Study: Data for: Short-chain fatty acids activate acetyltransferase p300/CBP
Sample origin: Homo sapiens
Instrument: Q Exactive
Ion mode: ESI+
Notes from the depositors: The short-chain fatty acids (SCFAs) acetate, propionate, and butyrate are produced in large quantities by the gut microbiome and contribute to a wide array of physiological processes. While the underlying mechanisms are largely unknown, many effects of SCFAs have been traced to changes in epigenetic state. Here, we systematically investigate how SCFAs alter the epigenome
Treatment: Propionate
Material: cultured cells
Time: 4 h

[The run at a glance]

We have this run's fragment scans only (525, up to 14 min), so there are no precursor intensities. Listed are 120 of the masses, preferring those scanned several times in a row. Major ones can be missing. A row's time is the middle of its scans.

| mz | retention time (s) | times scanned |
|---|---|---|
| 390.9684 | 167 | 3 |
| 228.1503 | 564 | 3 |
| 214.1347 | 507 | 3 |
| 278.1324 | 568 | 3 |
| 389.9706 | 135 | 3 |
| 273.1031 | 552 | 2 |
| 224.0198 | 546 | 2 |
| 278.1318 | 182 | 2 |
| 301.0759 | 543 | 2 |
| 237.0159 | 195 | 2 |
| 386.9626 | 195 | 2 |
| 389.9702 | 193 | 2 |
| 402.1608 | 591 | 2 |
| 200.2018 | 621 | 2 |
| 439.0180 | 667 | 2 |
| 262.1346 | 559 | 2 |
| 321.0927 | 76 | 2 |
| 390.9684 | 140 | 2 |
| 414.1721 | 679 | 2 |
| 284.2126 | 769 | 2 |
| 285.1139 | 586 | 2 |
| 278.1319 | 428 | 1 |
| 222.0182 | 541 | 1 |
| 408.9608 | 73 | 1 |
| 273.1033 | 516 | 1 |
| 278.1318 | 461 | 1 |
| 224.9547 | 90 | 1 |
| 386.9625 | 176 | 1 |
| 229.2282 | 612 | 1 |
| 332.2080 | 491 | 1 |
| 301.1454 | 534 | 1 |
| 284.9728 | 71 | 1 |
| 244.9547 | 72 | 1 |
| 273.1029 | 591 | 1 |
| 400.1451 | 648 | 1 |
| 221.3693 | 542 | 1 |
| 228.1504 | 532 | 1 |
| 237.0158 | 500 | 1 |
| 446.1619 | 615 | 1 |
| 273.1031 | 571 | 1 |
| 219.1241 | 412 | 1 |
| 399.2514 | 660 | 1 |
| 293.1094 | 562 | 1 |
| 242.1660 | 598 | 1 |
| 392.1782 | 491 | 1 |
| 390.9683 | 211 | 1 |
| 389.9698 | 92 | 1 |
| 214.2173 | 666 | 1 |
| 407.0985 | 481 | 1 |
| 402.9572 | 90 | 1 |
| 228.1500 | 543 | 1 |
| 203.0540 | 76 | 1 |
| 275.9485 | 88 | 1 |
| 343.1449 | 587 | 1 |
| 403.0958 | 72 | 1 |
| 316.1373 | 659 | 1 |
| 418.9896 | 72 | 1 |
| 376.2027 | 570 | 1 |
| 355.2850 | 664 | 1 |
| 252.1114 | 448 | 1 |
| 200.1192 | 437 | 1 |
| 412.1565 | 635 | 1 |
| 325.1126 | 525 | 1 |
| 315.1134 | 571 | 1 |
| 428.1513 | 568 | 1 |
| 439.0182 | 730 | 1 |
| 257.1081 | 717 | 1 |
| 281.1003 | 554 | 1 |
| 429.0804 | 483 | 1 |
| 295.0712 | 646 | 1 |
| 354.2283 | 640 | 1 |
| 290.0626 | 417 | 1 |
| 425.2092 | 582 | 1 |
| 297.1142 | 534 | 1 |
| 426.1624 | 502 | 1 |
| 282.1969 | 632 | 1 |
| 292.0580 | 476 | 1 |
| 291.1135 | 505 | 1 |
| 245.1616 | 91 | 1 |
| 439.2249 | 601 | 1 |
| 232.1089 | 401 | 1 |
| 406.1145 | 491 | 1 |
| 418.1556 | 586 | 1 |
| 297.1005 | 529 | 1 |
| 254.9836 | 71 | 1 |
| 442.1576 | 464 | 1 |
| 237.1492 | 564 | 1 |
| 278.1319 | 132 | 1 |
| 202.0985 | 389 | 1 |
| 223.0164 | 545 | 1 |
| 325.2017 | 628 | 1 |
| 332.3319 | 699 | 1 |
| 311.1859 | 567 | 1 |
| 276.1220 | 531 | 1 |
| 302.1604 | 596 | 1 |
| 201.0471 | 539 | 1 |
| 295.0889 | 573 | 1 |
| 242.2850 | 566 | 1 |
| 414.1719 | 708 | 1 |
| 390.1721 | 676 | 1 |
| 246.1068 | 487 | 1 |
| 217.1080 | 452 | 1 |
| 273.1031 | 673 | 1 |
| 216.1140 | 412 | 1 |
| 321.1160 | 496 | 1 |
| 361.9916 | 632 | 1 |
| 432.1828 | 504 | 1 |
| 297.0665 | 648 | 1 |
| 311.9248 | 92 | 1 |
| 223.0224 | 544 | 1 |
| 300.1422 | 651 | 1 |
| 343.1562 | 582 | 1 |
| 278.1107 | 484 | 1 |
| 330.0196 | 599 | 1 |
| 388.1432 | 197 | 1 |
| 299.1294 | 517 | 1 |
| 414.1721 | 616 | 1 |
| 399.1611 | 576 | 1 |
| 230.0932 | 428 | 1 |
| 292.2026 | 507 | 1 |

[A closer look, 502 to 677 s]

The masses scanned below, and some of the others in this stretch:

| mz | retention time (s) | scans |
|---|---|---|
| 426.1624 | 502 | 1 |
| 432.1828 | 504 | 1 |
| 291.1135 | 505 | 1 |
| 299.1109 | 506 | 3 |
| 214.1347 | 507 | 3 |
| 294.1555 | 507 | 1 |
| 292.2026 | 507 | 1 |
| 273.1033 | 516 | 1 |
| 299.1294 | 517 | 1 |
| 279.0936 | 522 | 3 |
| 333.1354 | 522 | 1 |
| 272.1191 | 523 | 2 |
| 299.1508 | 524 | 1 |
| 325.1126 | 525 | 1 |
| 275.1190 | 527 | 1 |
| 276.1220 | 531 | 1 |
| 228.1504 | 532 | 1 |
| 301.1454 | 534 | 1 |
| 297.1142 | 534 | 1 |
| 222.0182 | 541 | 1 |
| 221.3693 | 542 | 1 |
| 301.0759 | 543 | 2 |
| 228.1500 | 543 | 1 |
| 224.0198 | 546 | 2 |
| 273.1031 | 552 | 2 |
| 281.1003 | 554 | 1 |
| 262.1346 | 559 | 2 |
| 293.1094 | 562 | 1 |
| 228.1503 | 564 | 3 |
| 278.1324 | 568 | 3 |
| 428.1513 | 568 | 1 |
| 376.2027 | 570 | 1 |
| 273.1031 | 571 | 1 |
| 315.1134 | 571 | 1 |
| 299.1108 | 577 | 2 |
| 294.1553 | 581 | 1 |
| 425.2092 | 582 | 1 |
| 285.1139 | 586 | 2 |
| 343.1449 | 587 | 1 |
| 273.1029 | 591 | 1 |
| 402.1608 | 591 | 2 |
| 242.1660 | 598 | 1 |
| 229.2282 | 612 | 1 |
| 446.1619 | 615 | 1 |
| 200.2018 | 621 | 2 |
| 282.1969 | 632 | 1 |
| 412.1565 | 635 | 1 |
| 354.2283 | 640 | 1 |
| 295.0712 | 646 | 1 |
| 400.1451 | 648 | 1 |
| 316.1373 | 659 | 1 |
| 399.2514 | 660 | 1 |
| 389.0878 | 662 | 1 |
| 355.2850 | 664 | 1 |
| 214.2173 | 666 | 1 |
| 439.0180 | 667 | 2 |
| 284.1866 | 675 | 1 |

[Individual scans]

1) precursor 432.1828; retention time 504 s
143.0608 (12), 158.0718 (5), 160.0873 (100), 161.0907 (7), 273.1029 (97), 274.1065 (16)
Fragments with one fitting formula: 160.0873 C9H10N3+, 143.0608 C9H7N2+. Candidate ion formulas, none certain: C19H26N7O3S+, score 0.14. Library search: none.

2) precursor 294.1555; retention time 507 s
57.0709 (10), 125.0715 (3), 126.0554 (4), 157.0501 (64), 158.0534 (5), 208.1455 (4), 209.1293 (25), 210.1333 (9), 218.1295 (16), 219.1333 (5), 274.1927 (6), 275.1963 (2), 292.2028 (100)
The ion is C12H24NO7+.

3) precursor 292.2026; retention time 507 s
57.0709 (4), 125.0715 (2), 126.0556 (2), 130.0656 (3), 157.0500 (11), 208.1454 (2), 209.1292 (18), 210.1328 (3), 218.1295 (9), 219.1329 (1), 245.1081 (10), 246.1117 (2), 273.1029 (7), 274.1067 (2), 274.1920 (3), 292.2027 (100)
Likely formula C16H25N3O2 ([M+H]+, ion C16H26N3O2+).
Possible structures for C16H25N3O2 [M+H]+ (probability): 0.15 Cc1cnc(NC(=O)C(C)(C)C)cc1NC(=O)C(C)(C)C (in silico) | 0.08 Cc1cc(NC(=O)C(C)(C)C)ncc1NC(=O)C(C)(C)C | 0.77 none of these
Peak formulas, by exact mass: 57.0709 C4H9+ | 125.0715 C6H9N2O+ | 126.0556 C6H8NO2+ | 130.0656 C9H8N+ | 208.1454 C11H18N3O+ | 209.1292 C11H17N2O2+ | 218.1295 C12H16N3O+ | 274.1920 C16H24N3O+ | 292.2027 precursor

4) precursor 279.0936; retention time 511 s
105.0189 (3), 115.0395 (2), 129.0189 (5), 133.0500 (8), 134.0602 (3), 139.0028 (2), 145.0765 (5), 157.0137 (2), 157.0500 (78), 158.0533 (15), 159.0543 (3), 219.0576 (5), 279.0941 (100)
Tentative composition C18H16OP+.

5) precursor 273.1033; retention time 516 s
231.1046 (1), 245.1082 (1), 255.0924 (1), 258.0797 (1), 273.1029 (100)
Likely formula C18H12N2O ([M+H]+, ion C18H13N2O+).
Possible structures for C18H12N2O [M+H]+ (probability): 0.24 5,7-dihydroindolo[2,3-b]carbazol-6-ol, Oc1c2[nH]c3ccccc3c2cc2c1[nH]c1ccccc12 | 0.22 11,12-dihydroindolo[2,3-a]carbazol-5-ol, Oc1cc2c3ccccc3[nH]c2c2[nH]c3ccccc3c12 | 0.14 O=C1C2=C3Nc4ccccc4C3C=CN2c2ccccc21 | 0.05 3-(quinolin-8-ylmethylidene)-1H-indol-2-one, O=C1Nc2ccccc2C1=Cc1cccc2cccnc12 | 0.35 none of these
Peak formulas, by exact mass: 231.1046 C17H13N+• | 245.1082 C17H13N2+ | 255.0924 C18H11N2+ | 258.0797 C17H10N2O+• | 273.1029 precursor

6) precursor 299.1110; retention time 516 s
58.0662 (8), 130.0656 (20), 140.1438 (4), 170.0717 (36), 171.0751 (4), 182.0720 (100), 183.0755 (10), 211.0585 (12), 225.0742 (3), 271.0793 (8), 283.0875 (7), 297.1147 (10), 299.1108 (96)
The ion is C12H20NaO7+.

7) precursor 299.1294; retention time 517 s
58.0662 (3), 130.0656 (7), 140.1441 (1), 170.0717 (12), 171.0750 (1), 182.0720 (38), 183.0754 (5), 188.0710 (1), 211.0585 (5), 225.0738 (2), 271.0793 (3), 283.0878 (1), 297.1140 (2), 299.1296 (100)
Tentative composition C19H15N4+.
Peak formulas, by exact mass: 130.0656 C9H8N+ | 170.0717 C10H8N3+ | 182.0720 C11H8N3+ | 299.1296 precursor

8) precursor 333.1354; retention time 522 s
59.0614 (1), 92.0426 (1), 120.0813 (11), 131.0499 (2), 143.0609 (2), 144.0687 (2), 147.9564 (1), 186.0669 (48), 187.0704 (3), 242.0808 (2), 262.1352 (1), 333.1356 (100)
Candidate ion formulas, none certain: C19H17N4O2+, score 0.63. If right, neutral C19H16N4O2, [M+H]+. Under C19H17N4O2+: fragments: 186.0669 C10H8N3O+, 143.0609 C9H7N2+, 131.0499 C9H7O+, 120.0813 C8H10N+. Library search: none.

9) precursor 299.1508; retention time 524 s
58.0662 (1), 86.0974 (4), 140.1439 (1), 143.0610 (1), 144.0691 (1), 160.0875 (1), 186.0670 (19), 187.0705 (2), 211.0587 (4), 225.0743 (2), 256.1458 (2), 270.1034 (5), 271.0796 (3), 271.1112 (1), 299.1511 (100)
Fragments with one fitting formula: 160.0875 C9H10N3+, 143.0610 C9H7N2+. Formula: undetermined. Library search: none.

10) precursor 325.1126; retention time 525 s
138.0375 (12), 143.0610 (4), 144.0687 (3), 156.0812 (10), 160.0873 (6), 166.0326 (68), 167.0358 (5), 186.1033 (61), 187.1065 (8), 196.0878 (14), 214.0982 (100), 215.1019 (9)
Likely formula C17H16N4OS ([M+H]+, ion C17H17N4OS+).
Peak formulas, by exact mass: 138.0375 C7H8NS+ | 143.0610 C9H7N2+ | 156.0812 C11H10N+ | 160.0873 C9H10N3+ | 166.0326 C8H8NOS+ | 186.1033 C11H12N3+ | 196.0878 C12H10N3+ | 214.0982 C12H12N3O+

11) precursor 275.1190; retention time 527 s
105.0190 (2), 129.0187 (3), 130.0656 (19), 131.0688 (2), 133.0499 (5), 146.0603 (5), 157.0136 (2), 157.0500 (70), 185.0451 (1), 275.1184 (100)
Fragments with one fitting formula: 130.0656 C9H8N+. Commonly read as 130.0656 (indole methylene), though other structures fit. Formula: undetermined. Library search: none.

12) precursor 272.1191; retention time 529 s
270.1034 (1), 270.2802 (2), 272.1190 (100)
Tentative composition C18H14N3+. This scan alone may not settle the call.

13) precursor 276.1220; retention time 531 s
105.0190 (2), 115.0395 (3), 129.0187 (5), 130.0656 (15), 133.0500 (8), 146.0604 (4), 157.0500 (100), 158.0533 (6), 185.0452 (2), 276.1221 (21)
Tentative composition C13H19NNaO4+.
Peak formulas, by exact mass: 129.0187 C5H5O4+ | 130.0656 C9H8N+ | 133.0500 C5H9O4+ | 146.0604 C9H8NO+ | 157.0500 C7H9O4+ | 276.1221 precursor

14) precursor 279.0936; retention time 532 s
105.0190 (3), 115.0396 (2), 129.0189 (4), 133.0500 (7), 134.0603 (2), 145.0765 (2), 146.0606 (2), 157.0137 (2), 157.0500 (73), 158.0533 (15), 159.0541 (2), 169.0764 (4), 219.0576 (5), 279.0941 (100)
Tentative composition C18H16OP+.

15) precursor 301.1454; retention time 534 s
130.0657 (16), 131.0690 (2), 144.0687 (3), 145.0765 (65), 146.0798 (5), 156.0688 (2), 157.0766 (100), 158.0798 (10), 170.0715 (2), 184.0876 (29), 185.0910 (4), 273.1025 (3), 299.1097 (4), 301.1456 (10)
Likely formula C19H16N4 ([M+H]+, ion C19H17N4+).
Peak formulas, by exact mass: 130.0657 C9H8N+ | 145.0765 C9H9N2+ | 157.0766 C10H9N2+ | 184.0876 C11H10N3+ | 301.1456 precursor

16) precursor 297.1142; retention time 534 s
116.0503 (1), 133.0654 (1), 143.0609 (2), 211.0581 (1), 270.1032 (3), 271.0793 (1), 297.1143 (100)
Losses from the precursor: HCN to 270.1032. Fragments with one fitting formula: 143.0609 C9H7N2+, 116.0503 C8H6N+. Formula: undetermined. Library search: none.

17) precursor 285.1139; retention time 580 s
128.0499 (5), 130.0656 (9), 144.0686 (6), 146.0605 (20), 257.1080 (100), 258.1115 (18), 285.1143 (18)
Tentative composition C18H13N4+.

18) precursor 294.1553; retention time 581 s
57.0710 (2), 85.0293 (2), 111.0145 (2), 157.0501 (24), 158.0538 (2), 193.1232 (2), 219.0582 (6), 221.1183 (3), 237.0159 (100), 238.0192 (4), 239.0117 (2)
The ion is C12H24NO7+. This scan alone may not settle the call. Much of the strong signal is not assigned to this ion.

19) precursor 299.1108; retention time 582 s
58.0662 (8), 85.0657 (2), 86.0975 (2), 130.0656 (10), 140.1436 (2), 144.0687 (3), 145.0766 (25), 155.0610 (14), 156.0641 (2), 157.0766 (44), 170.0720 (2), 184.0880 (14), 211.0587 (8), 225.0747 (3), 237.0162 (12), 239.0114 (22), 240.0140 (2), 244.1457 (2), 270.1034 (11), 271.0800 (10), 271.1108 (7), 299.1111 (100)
Tentative composition C12H20NaO7+.

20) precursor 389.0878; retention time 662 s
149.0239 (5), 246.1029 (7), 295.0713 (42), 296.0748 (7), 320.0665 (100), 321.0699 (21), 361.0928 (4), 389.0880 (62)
Candidate ion formulas, none certain: C20H16ClF2N2O2+, score 0.18. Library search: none.

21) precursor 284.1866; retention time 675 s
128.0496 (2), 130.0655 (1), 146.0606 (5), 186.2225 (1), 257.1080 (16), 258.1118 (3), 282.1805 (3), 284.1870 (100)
Formula: undetermined. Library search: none.

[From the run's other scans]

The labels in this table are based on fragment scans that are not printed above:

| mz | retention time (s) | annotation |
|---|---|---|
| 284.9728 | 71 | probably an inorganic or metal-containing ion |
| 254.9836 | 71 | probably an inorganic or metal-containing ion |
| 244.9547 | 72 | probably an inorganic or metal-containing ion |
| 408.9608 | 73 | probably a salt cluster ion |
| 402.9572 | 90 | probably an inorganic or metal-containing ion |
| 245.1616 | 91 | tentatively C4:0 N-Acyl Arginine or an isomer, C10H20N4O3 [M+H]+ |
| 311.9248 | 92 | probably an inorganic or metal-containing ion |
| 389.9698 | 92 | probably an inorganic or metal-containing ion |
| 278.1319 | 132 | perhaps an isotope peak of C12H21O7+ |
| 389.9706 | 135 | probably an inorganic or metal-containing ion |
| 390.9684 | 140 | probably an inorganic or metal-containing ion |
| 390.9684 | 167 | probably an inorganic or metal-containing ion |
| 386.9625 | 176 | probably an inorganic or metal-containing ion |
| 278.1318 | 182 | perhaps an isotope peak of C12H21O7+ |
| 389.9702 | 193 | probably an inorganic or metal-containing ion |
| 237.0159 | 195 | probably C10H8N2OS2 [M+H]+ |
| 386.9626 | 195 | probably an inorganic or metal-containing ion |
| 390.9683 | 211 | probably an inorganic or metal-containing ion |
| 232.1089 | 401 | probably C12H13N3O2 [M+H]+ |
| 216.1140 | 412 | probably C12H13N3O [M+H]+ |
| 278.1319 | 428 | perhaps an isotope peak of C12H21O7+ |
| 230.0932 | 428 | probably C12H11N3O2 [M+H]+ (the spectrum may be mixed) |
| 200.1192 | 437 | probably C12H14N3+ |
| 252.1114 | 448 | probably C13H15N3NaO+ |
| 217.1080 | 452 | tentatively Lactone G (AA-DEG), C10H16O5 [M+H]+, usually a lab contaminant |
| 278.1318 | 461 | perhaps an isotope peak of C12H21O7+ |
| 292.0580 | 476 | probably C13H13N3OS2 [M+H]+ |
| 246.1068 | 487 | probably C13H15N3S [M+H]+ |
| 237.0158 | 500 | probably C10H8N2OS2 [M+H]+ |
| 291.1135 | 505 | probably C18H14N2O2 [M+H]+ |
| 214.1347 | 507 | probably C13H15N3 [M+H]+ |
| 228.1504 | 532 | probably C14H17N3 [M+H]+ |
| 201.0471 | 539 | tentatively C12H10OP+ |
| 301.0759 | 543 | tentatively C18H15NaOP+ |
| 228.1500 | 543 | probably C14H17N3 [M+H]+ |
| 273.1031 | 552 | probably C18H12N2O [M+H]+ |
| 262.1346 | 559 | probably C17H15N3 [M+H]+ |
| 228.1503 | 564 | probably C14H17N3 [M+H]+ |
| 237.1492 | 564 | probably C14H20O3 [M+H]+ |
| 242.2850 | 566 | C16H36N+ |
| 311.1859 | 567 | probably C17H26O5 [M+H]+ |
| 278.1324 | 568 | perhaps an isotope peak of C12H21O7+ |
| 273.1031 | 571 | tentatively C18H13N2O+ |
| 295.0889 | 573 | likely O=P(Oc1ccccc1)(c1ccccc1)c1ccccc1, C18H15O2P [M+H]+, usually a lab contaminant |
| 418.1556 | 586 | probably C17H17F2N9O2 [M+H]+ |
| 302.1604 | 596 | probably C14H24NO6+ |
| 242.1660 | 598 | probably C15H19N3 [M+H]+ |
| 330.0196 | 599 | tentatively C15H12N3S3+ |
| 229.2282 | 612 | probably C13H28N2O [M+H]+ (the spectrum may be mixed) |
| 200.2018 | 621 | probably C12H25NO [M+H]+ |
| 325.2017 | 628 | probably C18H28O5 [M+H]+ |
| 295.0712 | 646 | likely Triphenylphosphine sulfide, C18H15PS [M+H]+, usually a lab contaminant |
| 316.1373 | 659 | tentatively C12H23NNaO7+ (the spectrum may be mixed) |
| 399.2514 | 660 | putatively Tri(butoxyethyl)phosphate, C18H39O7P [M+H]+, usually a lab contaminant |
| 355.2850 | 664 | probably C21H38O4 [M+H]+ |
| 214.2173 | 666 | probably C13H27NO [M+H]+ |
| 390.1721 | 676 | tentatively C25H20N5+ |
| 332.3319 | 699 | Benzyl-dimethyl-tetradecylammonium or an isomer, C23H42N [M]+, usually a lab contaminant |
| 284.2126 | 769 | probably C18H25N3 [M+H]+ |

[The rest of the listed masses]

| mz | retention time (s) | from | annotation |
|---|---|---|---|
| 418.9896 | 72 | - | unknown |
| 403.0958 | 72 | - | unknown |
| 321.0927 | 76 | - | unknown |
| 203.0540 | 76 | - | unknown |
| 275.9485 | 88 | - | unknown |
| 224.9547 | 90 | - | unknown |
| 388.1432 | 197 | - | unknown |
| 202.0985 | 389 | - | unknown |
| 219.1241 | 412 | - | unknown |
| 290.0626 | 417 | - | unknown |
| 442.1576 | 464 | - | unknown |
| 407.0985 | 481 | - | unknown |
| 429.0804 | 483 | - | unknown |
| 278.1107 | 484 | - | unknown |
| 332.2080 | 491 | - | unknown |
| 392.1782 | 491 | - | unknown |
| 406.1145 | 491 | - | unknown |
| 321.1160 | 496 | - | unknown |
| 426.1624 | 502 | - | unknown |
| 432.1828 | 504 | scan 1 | unknown |
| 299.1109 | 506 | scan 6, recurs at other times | probably C12H20NaO7+ (perhaps background, or a peak's tail) |
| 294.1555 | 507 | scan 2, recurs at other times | probably C12H24NO7+ (perhaps background, or a peak's tail) |
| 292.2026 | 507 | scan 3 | probably C16H25N3O2 [M+H]+ |
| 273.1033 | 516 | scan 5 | probably C18H12N2O [M+H]+ |
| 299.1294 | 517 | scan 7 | tentatively C19H15N4+ |
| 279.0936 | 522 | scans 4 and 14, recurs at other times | tentatively C18H16OP+ (perhaps background, or a peak's tail) |
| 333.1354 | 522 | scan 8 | unknown |
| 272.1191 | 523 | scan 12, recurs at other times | tentatively C18H14N3+ (perhaps background, or a peak's tail) |
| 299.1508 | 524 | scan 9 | unknown |
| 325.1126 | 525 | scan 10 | probably C17H16N4OS [M+H]+ |
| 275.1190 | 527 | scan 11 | unknown |
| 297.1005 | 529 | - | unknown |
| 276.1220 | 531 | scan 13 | tentatively C13H19NNaO4+ |
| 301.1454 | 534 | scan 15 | probably C19H16N4 [M+H]+ |
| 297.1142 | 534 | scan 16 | unknown |
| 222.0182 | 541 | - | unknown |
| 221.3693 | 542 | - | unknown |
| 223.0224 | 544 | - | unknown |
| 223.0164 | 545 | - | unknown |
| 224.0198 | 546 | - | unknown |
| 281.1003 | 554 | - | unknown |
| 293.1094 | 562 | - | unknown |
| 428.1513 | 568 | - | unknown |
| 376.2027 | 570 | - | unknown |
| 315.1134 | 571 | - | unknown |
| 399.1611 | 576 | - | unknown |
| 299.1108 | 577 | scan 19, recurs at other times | tentatively C12H20NaO7+ (perhaps background, or a peak's tail) |
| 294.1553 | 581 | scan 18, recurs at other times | probably C12H24NO7+ (the spectrum may be mixed) (perhaps background, or a peak's tail) |
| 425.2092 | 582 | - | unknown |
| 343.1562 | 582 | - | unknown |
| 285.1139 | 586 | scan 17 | tentatively C18H13N4+ |
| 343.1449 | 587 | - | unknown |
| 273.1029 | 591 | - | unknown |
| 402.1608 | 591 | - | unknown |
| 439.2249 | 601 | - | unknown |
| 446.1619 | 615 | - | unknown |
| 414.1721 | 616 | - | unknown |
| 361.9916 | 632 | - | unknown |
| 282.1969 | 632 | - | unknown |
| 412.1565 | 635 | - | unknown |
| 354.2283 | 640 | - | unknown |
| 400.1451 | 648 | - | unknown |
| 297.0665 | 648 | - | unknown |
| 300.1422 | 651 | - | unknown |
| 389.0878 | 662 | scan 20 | unknown |
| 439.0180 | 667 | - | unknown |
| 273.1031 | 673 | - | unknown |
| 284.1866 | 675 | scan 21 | unknown |
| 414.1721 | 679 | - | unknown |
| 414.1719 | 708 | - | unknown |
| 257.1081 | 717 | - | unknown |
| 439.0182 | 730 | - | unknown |